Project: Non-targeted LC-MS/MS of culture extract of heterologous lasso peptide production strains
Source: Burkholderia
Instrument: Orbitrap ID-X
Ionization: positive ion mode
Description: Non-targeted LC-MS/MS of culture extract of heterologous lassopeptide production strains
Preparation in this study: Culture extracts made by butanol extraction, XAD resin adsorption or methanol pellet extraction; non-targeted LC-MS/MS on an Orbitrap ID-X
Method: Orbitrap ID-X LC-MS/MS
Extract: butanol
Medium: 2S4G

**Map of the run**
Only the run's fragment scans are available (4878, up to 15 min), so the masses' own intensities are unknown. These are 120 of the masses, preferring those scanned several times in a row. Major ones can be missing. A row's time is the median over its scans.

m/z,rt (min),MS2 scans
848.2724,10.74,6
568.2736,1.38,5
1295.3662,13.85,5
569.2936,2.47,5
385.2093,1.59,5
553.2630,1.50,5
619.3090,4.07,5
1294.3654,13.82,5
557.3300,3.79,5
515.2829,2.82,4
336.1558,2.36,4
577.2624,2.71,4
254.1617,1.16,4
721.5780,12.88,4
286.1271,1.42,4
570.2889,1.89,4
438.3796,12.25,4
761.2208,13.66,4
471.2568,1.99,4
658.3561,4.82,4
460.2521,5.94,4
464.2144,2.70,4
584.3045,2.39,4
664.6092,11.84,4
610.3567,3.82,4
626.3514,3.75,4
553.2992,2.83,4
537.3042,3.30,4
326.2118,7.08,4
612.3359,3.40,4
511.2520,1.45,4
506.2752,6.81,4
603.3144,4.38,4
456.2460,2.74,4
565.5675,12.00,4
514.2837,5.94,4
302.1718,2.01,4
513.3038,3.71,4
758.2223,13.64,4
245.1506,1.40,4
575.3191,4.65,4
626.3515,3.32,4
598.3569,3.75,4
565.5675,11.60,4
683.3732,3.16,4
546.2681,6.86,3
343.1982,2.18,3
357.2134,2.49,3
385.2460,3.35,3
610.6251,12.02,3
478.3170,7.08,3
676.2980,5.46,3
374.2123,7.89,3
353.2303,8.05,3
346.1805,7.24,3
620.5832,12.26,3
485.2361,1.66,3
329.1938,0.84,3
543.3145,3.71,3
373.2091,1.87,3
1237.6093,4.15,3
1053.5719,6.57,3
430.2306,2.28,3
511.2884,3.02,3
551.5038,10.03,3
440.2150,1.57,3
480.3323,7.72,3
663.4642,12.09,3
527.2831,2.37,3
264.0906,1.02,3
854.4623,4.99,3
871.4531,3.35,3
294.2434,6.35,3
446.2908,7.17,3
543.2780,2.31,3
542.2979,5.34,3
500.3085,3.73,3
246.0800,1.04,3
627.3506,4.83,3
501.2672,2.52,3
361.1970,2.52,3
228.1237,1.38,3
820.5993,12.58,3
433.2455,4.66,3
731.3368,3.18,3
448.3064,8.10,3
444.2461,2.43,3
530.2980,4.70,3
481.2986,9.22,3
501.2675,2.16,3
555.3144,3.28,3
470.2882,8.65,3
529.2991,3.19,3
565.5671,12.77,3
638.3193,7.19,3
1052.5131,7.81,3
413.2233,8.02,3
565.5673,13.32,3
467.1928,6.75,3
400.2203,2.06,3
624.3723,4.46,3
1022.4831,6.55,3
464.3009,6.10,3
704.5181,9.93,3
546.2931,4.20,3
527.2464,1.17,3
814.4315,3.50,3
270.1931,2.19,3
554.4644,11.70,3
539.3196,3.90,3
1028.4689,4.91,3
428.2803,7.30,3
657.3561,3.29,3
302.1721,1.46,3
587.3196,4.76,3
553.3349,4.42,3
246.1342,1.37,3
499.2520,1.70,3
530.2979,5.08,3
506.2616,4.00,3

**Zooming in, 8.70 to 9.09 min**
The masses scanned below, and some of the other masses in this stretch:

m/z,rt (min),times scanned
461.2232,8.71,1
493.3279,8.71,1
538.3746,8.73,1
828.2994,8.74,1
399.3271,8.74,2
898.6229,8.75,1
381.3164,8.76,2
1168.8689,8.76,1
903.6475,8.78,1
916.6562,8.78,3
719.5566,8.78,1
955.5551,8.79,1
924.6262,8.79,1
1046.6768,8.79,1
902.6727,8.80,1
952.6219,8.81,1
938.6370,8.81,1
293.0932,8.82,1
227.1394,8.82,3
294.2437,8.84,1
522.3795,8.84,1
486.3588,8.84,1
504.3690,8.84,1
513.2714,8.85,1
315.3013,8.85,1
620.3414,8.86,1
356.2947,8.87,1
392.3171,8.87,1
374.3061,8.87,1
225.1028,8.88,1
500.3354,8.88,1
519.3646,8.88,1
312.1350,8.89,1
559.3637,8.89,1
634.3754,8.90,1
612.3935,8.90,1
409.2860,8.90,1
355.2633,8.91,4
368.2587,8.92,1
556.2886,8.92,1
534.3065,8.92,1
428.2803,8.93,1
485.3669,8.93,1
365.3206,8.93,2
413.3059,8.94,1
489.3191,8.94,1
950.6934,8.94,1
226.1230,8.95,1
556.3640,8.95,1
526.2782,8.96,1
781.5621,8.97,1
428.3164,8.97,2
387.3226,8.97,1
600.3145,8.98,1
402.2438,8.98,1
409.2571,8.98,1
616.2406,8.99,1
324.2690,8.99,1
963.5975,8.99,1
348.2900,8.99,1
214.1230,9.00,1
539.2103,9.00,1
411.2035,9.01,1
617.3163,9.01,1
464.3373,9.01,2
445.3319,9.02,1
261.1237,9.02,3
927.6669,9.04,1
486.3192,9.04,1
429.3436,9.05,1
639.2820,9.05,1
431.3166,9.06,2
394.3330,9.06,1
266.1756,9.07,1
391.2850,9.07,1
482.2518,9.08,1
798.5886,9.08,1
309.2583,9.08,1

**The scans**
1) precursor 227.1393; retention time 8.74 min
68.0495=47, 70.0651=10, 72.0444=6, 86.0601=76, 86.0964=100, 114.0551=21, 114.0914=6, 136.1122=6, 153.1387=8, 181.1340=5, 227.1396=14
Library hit: cyclo(L-Leu-L-4-Hyp); C11H18N2O3; [M+H]+; O=C1C(CC(C)C)NC(=O)C2CC(O)CN12. Isomers are not excluded.
Peaks: 68.0495 = C4H6N+ loss of C7H13NO3; 70.0651 = C4H8N+ loss of C7H11NO3; 72.0444 = C3H6NO+ loss of C8H13NO2; 86.0601 = C4H8NO+ loss of C7H11NO2; 86.0964 = C5H12N+ loss of C6H7NO3; 114.0551 = C5H8NO2+ loss of C6H11NO; 114.0914 = C6H12NO+ loss of C5H7NO2; 136.1122 = C9H14N+ loss of C2H5NO3; 153.1387 = C9H17N2+ loss of C2H2O3; 181.1340 = C10H17N2O+ loss of CH2O2; 227.1396 = C11H19N2O3+ (precursor)

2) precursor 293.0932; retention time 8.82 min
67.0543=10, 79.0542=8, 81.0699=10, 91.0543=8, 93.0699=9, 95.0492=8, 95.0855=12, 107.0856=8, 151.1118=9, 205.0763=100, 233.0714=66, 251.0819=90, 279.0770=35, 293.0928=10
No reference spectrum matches. Candidate ion formulas, none certain: C17H13N2O3+, score 0.27. Mass differences fit C2H2O to 251.0819, C2H4O2 to 233.0714. By mass alone: 151.1118 C10H15O+, 107.0856 C8H11+, 95.0855 C7H11+, 95.0492 C6H7O+, 93.0699 C7H9+, 91.0543 C7H7+, 81.0699 C6H9+, 79.0542 C6H7+, 67.0543 C5H7+.

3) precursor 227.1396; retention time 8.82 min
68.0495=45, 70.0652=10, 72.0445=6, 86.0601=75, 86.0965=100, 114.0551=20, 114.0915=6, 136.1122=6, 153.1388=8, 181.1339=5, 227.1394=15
Putatively cyclo(L-Leu-L-4-Hyp) (C11H18N2O3, [M+H]+): CC(C)CC1NC(=O)C2CC(O)CN2C1=O Stereochemistry is not determined.
Peaks: 68.0495 = C4H6N+ loss of C7H13NO3; 70.0652 = C4H8N+ loss of C7H11NO3; 72.0445 = C3H6NO+ loss of C8H13NO2; 86.0601 = C4H8NO+ loss of C7H11NO2; 86.0965 = C5H12N+ loss of C6H7NO3; 114.0551 = C5H8NO2+ loss of C6H11NO; 114.0915 = C6H12NO+ loss of C5H7NO2; 136.1122 = C9H14N+ loss of C2H5NO3; 153.1388 = C9H17N2+ loss of C2H2O3; 181.1339 = C10H17N2O+ loss of CH2O2; 227.1394 = C11H19N2O3+ (precursor)

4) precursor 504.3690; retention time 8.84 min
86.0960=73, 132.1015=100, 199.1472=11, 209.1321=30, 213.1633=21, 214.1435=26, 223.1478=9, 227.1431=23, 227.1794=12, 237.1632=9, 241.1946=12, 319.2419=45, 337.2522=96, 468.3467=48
Likely Leucocholic acid, CC(C)CC(NC(=O)CCC(C)C1CCC2C3C(O)CC4CC(O)CCC4(C)C3CC(O)C12C)C(=O)O or a close isomer (C30H51NO6, [M+H-H2O]+).
Peaks: 86.0960 = C5H12N+; 132.1015 = C6H14NO2+; 209.1321 = C16H17+; 213.1633 = C16H21+; 214.1435 = C11H20NO3+; 223.1478 = C17H19+; 227.1431 = C16H19O+; 227.1794 = C17H23+; 237.1632 = C18H21+; 241.1946 = C18H25+; 468.3467 = C30H46NO3+ loss of 2 H2O

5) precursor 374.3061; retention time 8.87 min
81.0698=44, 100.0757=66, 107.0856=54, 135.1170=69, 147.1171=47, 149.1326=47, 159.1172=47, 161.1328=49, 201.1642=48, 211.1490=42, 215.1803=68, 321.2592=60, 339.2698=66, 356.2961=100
Tentatively CC(CCC(N)=O)C1CCC2C3CCC4CC(O)CCC4(C)C3CC(O)C12C (C24H41NO3, [M+H-H2O]+).
Peaks: 81.0698 = C6H9+; 100.0757 = C5H10NO+; 107.0856 = C8H11+; 135.1170 = C10H15+; 147.1171 = C11H15+; 149.1326 = C11H17+; 159.1172 = C12H15+; 161.1328 = C12H17+; 201.1642 = C15H21+ loss of C9H19NO2; 215.1803 = C16H23+ loss of C8H17NO2; 321.2592 = C24H33+ loss of 2 H2O + NH3; 339.2698 = C24H35O+ loss of H2O + NH3; 356.2961 = C24H38NO+ loss of H2O
Possible structures (probability): CC(CCC(N)=O)C1CCC2C3CCC4CC(O)CCC4(C)C3CC(O)C12C as [M+H-H2O]+, p=0.62; CC(CCC(N)=O)C1CCC2C3CCC4CC(=O)CCC4(C)C3CCC12C as [M+H]+ (in silico), p=0.03; none of these, p=0.35

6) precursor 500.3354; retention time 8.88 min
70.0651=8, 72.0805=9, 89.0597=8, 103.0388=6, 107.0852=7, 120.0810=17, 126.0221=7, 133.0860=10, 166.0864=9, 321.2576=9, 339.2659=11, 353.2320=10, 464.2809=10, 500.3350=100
Likely formula C28H47NO5 ([M+Na]+, ion C28H47NNaO5+). This ion alone may not settle the call.
Peaks: 70.0651 = C4H8N+; 72.0805 = C4H10N+; 103.0388 = C4H7O3+; 107.0852 = C8H11+; 120.0810 = C8H10N+; 166.0864 = C9H12NO2+; 339.2659 = C22H36NaO+ loss of C6H11NO4; 353.2320 = C20H33O5+ loss of C8H14NNa; 500.3350 = C28H47NNaO5+ (precursor)

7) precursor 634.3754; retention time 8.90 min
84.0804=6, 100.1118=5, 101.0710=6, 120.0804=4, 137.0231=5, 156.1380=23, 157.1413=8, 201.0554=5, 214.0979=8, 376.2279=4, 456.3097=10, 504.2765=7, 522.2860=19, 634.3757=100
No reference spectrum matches. Formula: undetermined. By mass alone: 120.0804 C8H10N+, 101.0710 C4H9N2O+, 100.1118 C6H14N+, 84.0804 C5H10N+.

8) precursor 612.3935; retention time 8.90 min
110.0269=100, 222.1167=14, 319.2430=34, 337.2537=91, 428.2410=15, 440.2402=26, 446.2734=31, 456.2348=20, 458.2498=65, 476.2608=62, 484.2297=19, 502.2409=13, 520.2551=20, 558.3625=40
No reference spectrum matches. Formula: undetermined. Mass differences fit 3 H2O to 558.3625.

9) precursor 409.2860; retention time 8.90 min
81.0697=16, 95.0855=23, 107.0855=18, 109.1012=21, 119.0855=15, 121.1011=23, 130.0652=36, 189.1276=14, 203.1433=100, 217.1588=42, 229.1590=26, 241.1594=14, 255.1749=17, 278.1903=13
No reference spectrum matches. Candidate ion formulas, none certain: C26H37N2O2+, score 0.80. If right, neutral C26H36N2O2, [M+H]+. Under C26H37N2O2+: assigned ions: 278.1903 C20H24N+, 255.1749 C18H23O+, 241.1594 C17H21O+, 229.1590 C16H21O+, 217.1588 C15H21O+, 203.1433 C14H19O+, 189.1276 C13H17O+, 130.0652 C9H8N+, 121.1011 C9H13+, 119.0855 C9H11+, 109.1012 C8H13+, 107.0855 C8H11+, 95.0855 C7H11+, 81.0697 C6H9+.

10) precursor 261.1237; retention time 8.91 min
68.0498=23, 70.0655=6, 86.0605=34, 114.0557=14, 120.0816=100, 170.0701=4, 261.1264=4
Likely formula C14H16N2O3 ([M+H]+, ion C14H17N2O3+).
Peaks: 68.0498 = C4H6N+ loss of C10H11NO3; 70.0655 = C4H8N+ loss of C10H9NO3; 86.0605 = C4H8NO+ loss of C10H9NO2; 114.0557 = C5H8NO2+ loss of C9H9NO; 120.0816 = C8H10N+ loss of C6H7NO3; 261.1264 = C14H17N2O3+ (precursor)

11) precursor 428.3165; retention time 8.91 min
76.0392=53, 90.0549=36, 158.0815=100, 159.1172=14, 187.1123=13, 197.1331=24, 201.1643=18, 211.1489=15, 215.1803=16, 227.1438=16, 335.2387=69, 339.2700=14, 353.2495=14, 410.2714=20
Composition C27H42NO3+; not identified further.
Peaks: 76.0392 = C2H6NO2+; 90.0549 = C3H8NO2+; 158.0815 = C7H12NO3+; 159.1172 = C12H15+; 187.1123 = C13H15O+; 197.1331 = C15H17+; 201.1643 = C15H21+; 211.1489 = C16H19+; 215.1803 = C16H23+; 227.1438 = C16H19O+

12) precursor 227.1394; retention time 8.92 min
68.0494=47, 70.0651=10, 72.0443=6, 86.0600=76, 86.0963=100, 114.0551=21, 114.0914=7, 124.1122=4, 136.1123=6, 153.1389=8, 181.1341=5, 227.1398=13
[M+H]+ of cyclo(L-Leu-L-4-Hyp) (C11H18N2O3); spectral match. CC(C)CC1NC(=O)C2CC(O)CN2C1=O Regioisomers cannot be ruled out by MS2.
Peaks: 68.0494 = C4H6N+ loss of C7H13NO3; 70.0651 = C4H8N+ loss of C7H11NO3; 72.0443 = C3H6NO+ loss of C8H13NO2; 86.0600 = C4H8NO+ loss of C7H11NO2; 86.0963 = C5H12N+ loss of C6H7NO3; 114.0551 = C5H8NO2+ loss of C6H11NO; 114.0914 = C6H12NO+ loss of C5H7NO2; 124.1122 = C8H14N+ loss of C3H5NO3; 136.1123 = C9H14N+ loss of C2H5NO3; 153.1389 = C9H17N2+ loss of C2H2O3; 181.1341 = C10H17N2O+ loss of CH2O2; 227.1398 = C11H19N2O3+ (precursor)

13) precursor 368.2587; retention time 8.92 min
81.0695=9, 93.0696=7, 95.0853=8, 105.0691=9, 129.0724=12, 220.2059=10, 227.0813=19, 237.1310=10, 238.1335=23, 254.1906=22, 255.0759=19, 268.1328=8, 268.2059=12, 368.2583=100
Best ion formula, uncertain: C24H34NO2+. This scan alone may not settle the call.
Peaks: 81.0695 = C6H9+; 93.0696 = C7H9+; 95.0853 = C7H11+; 105.0691 = C8H9+; 220.2059 = C15H26N+ loss of C9H8O2; 254.1906 = C18H24N+ loss of C6H10O2; 268.1328 = C17H18NO2+ loss of C7H16; 268.2059 = C19H26N+ loss of C5H8O2; 368.2583 = C24H34NO2+ (precursor)

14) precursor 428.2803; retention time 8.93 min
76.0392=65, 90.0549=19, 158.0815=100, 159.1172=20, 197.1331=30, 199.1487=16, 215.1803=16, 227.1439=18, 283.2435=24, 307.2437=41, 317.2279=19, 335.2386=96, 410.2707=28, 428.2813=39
Tentatively 7-oxo-glycodeoxycholate, CC(CCC(=O)NCC(=O)O)C1CCC2C3C(=O)CC4CC(O)CCC4(C)C3CC(O)C12C or a related isomer (C26H41NO6, [M+H-2H2O]+).
Peaks: 76.0392 = C2H6NO2+; 90.0549 = C3H8NO2+; 158.0815 = C7H12NO3+; 159.1172 = C12H15+; 197.1331 = C15H17+; 199.1487 = C15H19+; 215.1803 = C16H23+; 227.1439 = C16H19O+; 317.2279 = C24H29+; 410.2707 = C26H36NO3+ loss of H2O; 428.2813 = C26H38NO4+ (precursor)
Possible structures for C26H41NO6 [M+H-2H2O]+ (probability): 7-oxo-glycodeoxycholate, CC(CCC(=O)NCC(=O)O)C1CCC2C3C(=O)CC4CC(O)CCC4(C)C3CC(O)C12C, p=0.26; none of these, p=0.74

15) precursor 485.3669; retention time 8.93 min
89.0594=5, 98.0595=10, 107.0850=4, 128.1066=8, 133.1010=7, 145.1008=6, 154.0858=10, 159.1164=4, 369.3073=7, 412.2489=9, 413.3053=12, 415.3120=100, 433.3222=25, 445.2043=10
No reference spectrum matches. Formula: undetermined. By mass alone: 145.1008 C11H13+, 133.1010 C10H13+, 89.0594 C4H9O2+.

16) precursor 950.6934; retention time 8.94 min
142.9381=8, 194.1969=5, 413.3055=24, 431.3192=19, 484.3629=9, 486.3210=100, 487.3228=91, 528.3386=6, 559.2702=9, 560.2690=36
Best ion formula, uncertain: C54H96NO12+. This ion alone may not settle the call.
Peaks: 413.3055 = C27H41O3+; 431.3192 = C30H41NO+•; 484.3629 = C27H50NO6+; 486.3210 = C29H44NO5+; 528.3386 = C24H50NO11+; 560.2690 = C26H42NO12+

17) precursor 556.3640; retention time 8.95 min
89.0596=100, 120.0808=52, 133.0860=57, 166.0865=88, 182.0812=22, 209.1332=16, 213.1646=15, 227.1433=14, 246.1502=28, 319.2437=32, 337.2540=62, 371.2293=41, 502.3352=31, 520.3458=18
Likely Phe-CA, CC(CCC(=O)NC(Cc1ccccc1)C(=O)O)C1CCC2C3C(O)CC4CC(O)CCC4(C)C3CC(O)C12C or a close isomer (C33H49NO6, [M+H]+). Class: Steroids and steroid derivatives.
Peaks: 120.0808 = C8H10N+; 166.0865 = C9H12NO2+; 182.0812 = C9H12NO3+; 209.1332 = C16H17+; 213.1646 = C16H21+; 227.1433 = C16H19O+; 337.2540 = C24H33O+; 371.2293 = C19H33NO6+•
Possible structures for C33H49NO6 [M+H]+ (probability): Phe-CA, CC(CCC(=O)NC(Cc1ccccc1)C(=O)O)C1CCC2C3C(O)CC4CC(O)CCC4(C)C3CC(O)C12C, p=0.16; none of these, p=0.84

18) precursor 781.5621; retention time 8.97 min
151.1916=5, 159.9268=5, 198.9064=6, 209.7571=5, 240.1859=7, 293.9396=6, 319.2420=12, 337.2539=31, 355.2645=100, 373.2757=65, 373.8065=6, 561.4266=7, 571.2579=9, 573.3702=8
Composition C48H77O8+; not identified further.
Peaks: 319.2420 = C24H31+; 337.2539 = C24H33O+; 355.2645 = C24H35O2+

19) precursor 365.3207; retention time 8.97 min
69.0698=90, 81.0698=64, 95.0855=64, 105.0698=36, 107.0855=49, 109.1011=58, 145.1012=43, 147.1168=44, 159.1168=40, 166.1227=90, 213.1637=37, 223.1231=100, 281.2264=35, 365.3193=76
Composition C27H41+; not identified further.
Peaks: 69.0698 = C5H9+; 81.0698 = C6H9+; 95.0855 = C7H11+; 105.0698 = C8H9+; 107.0855 = C8H11+; 109.1011 = C8H13+; 145.1012 = C11H13+; 147.1168 = C11H15+; 159.1168 = C12H15+; 213.1637 = C16H21+ loss of C11H20; 281.2264 = C21H29+ loss of C6H12; 365.3193 = C27H41+ (precursor)

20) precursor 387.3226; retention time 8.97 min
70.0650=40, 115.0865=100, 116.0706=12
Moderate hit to 3-hydroxyhexadecanoyl ornithine, CCCCCCCCCCCCCC(O)CC(=O)NC(CCCN)C(=O)O; C21H42N2O4 as [M+H]+. The formula is firmer than the structure. Branching and double-bond position are not determined by this spectrum.
Peaks: 70.0650 = C4H8N+; 115.0865 = C5H11N2O+; 116.0706 = C5H10NO2+

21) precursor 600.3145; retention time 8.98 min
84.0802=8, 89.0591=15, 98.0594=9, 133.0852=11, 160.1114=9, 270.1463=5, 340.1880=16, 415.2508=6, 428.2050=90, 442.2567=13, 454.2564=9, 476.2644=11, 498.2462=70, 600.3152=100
Likely formula C31H47NO9 ([M+Na]+, ion C31H47NNaO9+).
Peaks: 84.0802 = C5H10N+; 98.0594 = C5H8NO+; 160.1114 = C11H14N+; 270.1463 = C15H21NNaO2+; 340.1880 = C19H27NNaO3+; 428.2050 = C22H31NNaO6+ loss of C9H16O3; 442.2567 = C24H37NNaO5+ loss of C7H10O4; 454.2564 = C25H37NNaO5+ loss of C6H10O4; 476.2644 = C26H38NO7+ loss of C5H9NaO2; 498.2462 = C26H37NNaO7+ loss of C5H10O2; 600.3152 = C31H47NNaO9+ (precursor)

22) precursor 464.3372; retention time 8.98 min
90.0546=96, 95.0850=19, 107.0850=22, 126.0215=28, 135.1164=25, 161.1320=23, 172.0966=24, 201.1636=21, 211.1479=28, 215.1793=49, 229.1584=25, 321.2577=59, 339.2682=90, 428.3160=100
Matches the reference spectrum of Ala-DCA. Formula C27H45NO5, ion [M+H]+, structure C12CC(O)C3(C)C(C(C)CCC(=O)NC(C)C(=O)O)CCC3C1CCC1CC(O)CCC12C. Ambiguous: Alanine conjugated chenodeoxycholic acid (CC(NC(=O)CCC(C)C1CCC2C3C(O)CC4CC(O)CCC4(C)C3CCC12C)C(=O)O) fits too.
Peaks: 90.0546 = C3H8NO2+; 95.0850 = C7H11+; 107.0850 = C8H11+; 135.1164 = C10H15+; 161.1320 = C12H17+; 172.0966 = C8H14NO3+; 201.1636 = C15H21+; 211.1479 = C16H19+; 215.1793 = C16H23+; 229.1584 = C16H21O+; 321.2577 = C24H33+; 339.2682 = C24H35O+; 428.3160 = C27H42NO3+ loss of 2 H2O

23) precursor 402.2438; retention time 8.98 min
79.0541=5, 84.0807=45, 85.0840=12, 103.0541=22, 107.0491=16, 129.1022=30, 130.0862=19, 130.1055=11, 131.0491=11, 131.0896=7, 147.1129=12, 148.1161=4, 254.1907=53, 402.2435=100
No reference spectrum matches. Formula: undetermined. By mass alone: 147.1129 C6H15N2O2+, 130.0862 C6H12NO2+, 129.1022 C6H13N2O+, 107.0491 C7H7O+, 103.0541 C8H7+, 84.0807 C5H10N+, 79.0541 C6H7+.

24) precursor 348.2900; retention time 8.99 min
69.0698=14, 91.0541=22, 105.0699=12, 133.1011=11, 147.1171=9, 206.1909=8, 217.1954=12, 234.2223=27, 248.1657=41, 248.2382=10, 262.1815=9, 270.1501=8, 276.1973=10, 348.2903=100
Composition C22H38NO2+; not identified further. This scan alone may not settle the call.
Peaks: 69.0698 = C5H9+; 91.0541 = C7H7+; 105.0699 = C8H9+; 133.1011 = C10H13+; 147.1171 = C11H15+; 206.1909 = C14H24N+ loss of C8H14O2; 217.1954 = C16H25+ loss of C6H13NO2; 234.2223 = C16H28N+ loss of C6H10O2; 248.1657 = C15H22NO2+ loss of C7H16; 248.2382 = C17H30N+ loss of C5H8O2; 348.2903 = C22H38NO2+ (precursor)

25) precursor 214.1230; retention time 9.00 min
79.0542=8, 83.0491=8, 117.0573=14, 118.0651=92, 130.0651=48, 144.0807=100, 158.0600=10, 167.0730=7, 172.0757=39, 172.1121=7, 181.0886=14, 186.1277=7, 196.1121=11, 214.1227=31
Composition C14H16NO+; not identified further.
Peaks: 79.0542 = C6H7+ loss of C8H9NO; 83.0491 = C5H7O+ loss of C9H9N; 117.0573 = C8H7N+•; 118.0651 = C8H8N+ loss of C6H8O; 130.0651 = C9H8N+ loss of C5H8O; 144.0807 = C10H10N+ loss of C4H6O; 158.0600 = C10H8NO+ loss of C4H8; 172.0757 = C11H10NO+ loss of C3H6; 172.1121 = C12H14N+ loss of C2H2O; 181.0886 = C13H11N+•; 186.1277 = C13H16N+ loss of CO; 196.1121 = C14H14N+ loss of H2O; 214.1227 = C14H16NO+ (precursor)

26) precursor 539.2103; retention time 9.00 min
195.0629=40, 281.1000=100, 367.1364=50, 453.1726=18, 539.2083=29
Composition C24H36NaO12+; not identified further.
Peaks: 195.0629 = C8H12NaO4+; 281.1000 = C12H18NaO6+; 367.1364 = C16H24NaO8+ loss of C8H12O4; 453.1726 = C20H30NaO10+ loss of C4H6O2; 539.2083 = C24H36NaO12+ (precursor)

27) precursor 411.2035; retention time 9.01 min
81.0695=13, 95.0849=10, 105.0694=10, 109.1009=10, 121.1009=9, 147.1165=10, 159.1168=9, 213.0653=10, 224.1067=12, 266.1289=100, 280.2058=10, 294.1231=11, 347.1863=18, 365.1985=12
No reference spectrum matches. Candidate ion formulas, none certain: C22H27N4O4+, score 0.72. If right, neutral C22H26N4O4, [M+H]+. Under C22H27N4O4+: peaks explained: 365.1985 C21H25N4O2+, 347.1863 C21H23N4O+, 294.1231 C17H16N3O2+, 280.2058 C20H26N+, 266.1289 C16H16N3O+, 224.1067 C15H14NO+, 213.0653 C12H9N2O2+, 159.1168 C12H15+, 147.1165 C11H15+, 121.1009 C9H13+, 109.1009 C8H13+, 105.0694 C8H9+, 95.0849 C7H11+, 81.0695 C6H9+. Mass differences fit CH2O2 to 365.1985, CH2O2 + H2O to 347.1863.

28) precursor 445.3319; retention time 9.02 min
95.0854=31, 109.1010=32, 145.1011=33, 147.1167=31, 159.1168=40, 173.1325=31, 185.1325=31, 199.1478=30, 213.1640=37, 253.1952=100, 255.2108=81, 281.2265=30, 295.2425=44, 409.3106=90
Composition C28H45O4+; not identified further.
Peaks: 95.0854 = C7H11+; 109.1010 = C8H13+; 145.1011 = C11H13+; 147.1167 = C11H15+; 159.1168 = C12H15+; 173.1325 = C13H17+; 185.1325 = C14H17+; 199.1478 = C15H19+; 213.1640 = C16H21+; 253.1952 = C19H25+ loss of C9H20O4; 255.2108 = C19H27+ loss of C9H18O4; 281.2265 = C21H29+ loss of C7H16O4; 295.2425 = C22H31+ loss of C6H14O4; 409.3106 = C28H41O2+ loss of 2 H2O

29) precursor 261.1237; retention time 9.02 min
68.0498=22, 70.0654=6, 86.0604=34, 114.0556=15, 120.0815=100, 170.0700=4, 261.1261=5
Likely formula C14H16N2O3 ([M+H]+, ion C14H17N2O3+).
Peaks: 68.0498 = C4H6N+ loss of C10H11NO3; 70.0654 = C4H8N+ loss of C10H9NO3; 86.0604 = C4H8NO+ loss of C10H9NO2; 114.0556 = C5H8NO2+ loss of C9H9NO; 120.0815 = C8H10N+ loss of C6H7NO3; 261.1261 = C14H17N2O3+ (precursor)

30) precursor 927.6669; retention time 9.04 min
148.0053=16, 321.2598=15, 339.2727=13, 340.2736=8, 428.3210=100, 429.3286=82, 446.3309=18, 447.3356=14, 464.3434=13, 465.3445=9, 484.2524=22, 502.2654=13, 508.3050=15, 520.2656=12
Appears at about the same time as scan 22, and together they fit one molecule, C27H45NO5, as [M+H]+ there and [2M+H]+ here. That would make the ion C54H91N2O10+.

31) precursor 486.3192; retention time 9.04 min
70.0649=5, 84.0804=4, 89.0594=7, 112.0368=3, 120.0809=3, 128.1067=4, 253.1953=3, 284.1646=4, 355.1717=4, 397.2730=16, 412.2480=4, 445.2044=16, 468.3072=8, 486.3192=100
Comes out with scan 22, and the two masses fit one molecule, C27H45NO5, as [M+H]+ there and [M+Na]+ here. So this ion is probably C27H45NNaO5+.
Peaks: 70.0649 = C4H8N+; 84.0804 = C5H10N+; 112.0368 = C3H7NNaO2+; 120.0809 = C8H10N+; 128.1067 = C7H14NO+; 253.1953 = C19H25+; 468.3072 = C27H43NNaO4+ loss of H2O; 486.3192 = C27H45NNaO5+ (precursor)

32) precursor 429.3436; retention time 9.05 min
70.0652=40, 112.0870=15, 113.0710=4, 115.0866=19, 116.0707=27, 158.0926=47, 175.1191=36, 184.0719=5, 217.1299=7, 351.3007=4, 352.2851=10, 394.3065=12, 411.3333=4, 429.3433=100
Likely formula C22H44N4O4 ([M+H]+, ion C22H45N4O4+).
Peaks: 70.0652 = C4H8N+; 112.0870 = C5H10N3+; 113.0710 = C5H9N2O+; 115.0866 = C5H11N2O+; 116.0707 = C5H10NO2+; 158.0926 = C6H12N3O2+; 175.1191 = C6H15N4O2+; 184.0719 = C7H10N3O3+; 217.1299 = C8H17N4O3+; 351.3007 = C21H39N2O2+ loss of CH6N2O2; 352.2851 = C21H38NO3+ loss of CH7N3O; 394.3065 = C22H40N3O3+ loss of H2O + NH3; 411.3333 = C22H43N4O3+ loss of H2O; 429.3433 = C22H45N4O4+ (precursor)
Possible structures for C22H44N4O4 [M+H]+ (probability): 3-hydroxyhexadecanoyl arginine, CCCCCCCCCCCCCC(O)CC(=O)NC(CCCNC(=N)N)C(=O)O (in silico), p=0.12; none of these, p=0.88

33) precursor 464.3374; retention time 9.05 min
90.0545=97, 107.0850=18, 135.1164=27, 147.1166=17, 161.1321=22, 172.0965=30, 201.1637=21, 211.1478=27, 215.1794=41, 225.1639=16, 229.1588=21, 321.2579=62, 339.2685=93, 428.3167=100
Likely Ala-DCA, CC(NC(=O)CCC(C)C1CCC2C3CCC4CC(O)CCC4(C)C3CC(O)C12C)C(=O)O or a close isomer (C27H45NO5, [M+H]+).
Peaks: 90.0545 = C3H8NO2+; 107.0850 = C8H11+; 135.1164 = C10H15+; 147.1166 = C11H15+; 161.1321 = C12H17+; 172.0965 = C8H14NO3+; 201.1637 = C15H21+; 211.1478 = C16H19+; 215.1794 = C16H23+; 225.1639 = C17H21+; 229.1588 = C16H21O+; 321.2579 = C24H33+; 339.2685 = C24H35O+; 428.3167 = C27H42NO3+ loss of 2 H2O

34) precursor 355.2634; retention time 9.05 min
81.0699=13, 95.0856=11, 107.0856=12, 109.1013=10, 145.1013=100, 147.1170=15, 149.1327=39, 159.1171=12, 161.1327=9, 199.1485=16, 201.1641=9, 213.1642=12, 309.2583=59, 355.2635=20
Composition C24H35O2+; not identified further. May be an in-source fragment.
Peaks: 81.0699 = C6H9+; 95.0856 = C7H11+; 107.0856 = C8H11+; 109.1013 = C8H13+; 145.1013 = C11H13+; 147.1170 = C11H15+; 149.1327 = C11H17+; 159.1171 = C12H15+ loss of C12H20O2; 161.1327 = C12H17+ loss of C12H18O2; 199.1485 = C15H19+ loss of C9H16O2; 201.1641 = C15H21+ loss of C9H14O2; 213.1642 = C16H21+ loss of C8H14O2; 309.2583 = C23H33+ loss of CH2O2; 355.2635 = C24H35O2+ (precursor)

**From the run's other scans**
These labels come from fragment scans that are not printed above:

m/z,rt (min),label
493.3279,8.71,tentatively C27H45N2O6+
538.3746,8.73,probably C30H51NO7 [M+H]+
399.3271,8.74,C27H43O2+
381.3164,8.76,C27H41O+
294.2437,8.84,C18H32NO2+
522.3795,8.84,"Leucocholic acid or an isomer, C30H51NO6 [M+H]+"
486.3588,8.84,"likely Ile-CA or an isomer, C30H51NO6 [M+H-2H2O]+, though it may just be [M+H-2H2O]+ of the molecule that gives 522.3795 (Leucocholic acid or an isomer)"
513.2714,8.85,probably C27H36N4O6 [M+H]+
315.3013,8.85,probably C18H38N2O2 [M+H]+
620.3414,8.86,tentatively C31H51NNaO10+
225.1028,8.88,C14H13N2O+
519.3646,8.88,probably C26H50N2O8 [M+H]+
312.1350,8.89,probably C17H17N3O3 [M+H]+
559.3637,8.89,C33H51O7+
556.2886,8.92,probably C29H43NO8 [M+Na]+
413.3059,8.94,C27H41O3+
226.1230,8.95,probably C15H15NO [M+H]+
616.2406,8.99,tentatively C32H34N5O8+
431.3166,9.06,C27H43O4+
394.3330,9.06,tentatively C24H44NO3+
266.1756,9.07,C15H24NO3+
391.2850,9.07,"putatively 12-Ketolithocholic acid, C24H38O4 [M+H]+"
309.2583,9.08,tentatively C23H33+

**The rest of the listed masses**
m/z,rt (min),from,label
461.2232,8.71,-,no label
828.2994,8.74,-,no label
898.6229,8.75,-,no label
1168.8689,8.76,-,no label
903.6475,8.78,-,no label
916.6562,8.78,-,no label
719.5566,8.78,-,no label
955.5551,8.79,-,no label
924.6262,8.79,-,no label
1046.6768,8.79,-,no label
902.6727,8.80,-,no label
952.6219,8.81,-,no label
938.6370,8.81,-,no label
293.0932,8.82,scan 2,no label
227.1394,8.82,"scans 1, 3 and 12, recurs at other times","putatively cyclo(L-Leu-L-4-Hyp) or an isomer, C11H18N2O3 [M+H]+ (perhaps background, or a peak's tail)"
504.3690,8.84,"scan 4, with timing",probably [M+H-H2O]+ of the molecule that gives 522.3795 (Leucocholic acid or an isomer)
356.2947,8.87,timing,probably [M+H-2H2O]+ of the molecule that gives 374.3061 (C24H41NO3)
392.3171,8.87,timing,probably [M+H]+ of the molecule that gives 374.3061 (C24H41NO3)
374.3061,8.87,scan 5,"tentatively CC(CCC(N)=O)C1CCC2C3CCC4CC(O)CCC4(C)C3CC(O)C12C, C24H41NO3 [M+H-H2O]+"
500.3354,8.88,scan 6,probably C28H47NO5 [M+Na]+
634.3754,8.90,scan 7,no label
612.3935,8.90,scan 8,no label
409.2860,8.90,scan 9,no label
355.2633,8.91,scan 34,C24H35O2+
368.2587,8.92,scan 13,tentatively C24H34NO2+
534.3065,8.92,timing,probably [M+H]+ of the molecule that gives 556.2886 (C29H43NO8)
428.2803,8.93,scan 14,"tentatively 7-oxo-glycodeoxycholate or an isomer, C26H41NO6 [M+H-2H2O]+"
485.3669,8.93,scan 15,no label
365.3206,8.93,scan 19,C27H41+
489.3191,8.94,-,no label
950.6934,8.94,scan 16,tentatively C54H96NO12+
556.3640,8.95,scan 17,"likely Phe-CA or an isomer, C33H49NO6 [M+H]+"
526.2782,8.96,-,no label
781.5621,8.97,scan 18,C48H77O8+
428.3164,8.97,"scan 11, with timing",probably [M+H-2H2O]+ of the molecule that gives 464.3373 (putatively Ala-DCA or an isomer)
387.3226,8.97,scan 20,"tentatively 3-hydroxyhexadecanoyl ornithine or an isomer, C21H42N2O4 [M+H]+"
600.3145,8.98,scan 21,probably C31H47NO9 [M+Na]+
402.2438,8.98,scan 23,no label
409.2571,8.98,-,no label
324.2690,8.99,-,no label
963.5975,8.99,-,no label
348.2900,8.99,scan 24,probably C22H38NO2+
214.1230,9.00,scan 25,C14H16NO+
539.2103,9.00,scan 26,C24H36NaO12+
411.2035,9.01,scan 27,no label
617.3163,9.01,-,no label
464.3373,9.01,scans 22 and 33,"putatively Ala-DCA or an isomer, C27H45NO5 [M+H]+"
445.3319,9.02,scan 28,C28H45O4+
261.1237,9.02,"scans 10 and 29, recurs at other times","probably C14H16N2O3 [M+H]+ (perhaps background, or a peak's tail)"
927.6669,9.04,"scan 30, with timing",probably [2M+H]+ of the molecule that gives 464.3373 (putatively Ala-DCA or an isomer)
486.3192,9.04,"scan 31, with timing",probably [M+Na]+ of the molecule that gives 464.3373 (putatively Ala-DCA or an isomer)
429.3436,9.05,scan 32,probably C22H44N4O4 [M+H]+
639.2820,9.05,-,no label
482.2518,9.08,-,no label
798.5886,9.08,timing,probably [2M+NH4]+ of the molecule that gives 391.2850 (putatively 12-Ketolithocholic acid)

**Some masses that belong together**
- At 8.84 min, 2 masses probably come from one molecule, Leucocholic acid or an isomer (C30H51NO6): 522.3795 [M+H]+ and 504.3690 [M+H-H2O]+.
- At 8.87 min, 3 masses probably come from one molecule, tentatively CC(CCC(N)=O)C1CCC2C3CCC4CC(O)CCC4(C)C3CC(O)C12C (C24H41NO3): 374.3061 [M+H-H2O]+, 392.3171 [M+H]+ and 356.2947 [M+H-2H2O]+.
- At 8.92 min, 2 masses probably come from one molecule, C29H43NO8: 556.2886 [M+Na]+ and 534.3065 [M+H]+.
- At 9.01 min, 4 masses probably come from one molecule, putatively Ala-DCA or an isomer (C27H45NO5): 464.3373 [M+H]+, 486.3192 [M+Na]+, 428.3164 [M+H-2H2O]+ and 927.6669 [2M+H]+.
- At 9.07 min, 2 masses probably come from one molecule, putatively 12-Ketolithocholic acid (C24H38O4): 391.2850 [M+H]+ and 798.5886 [2M+NH4]+.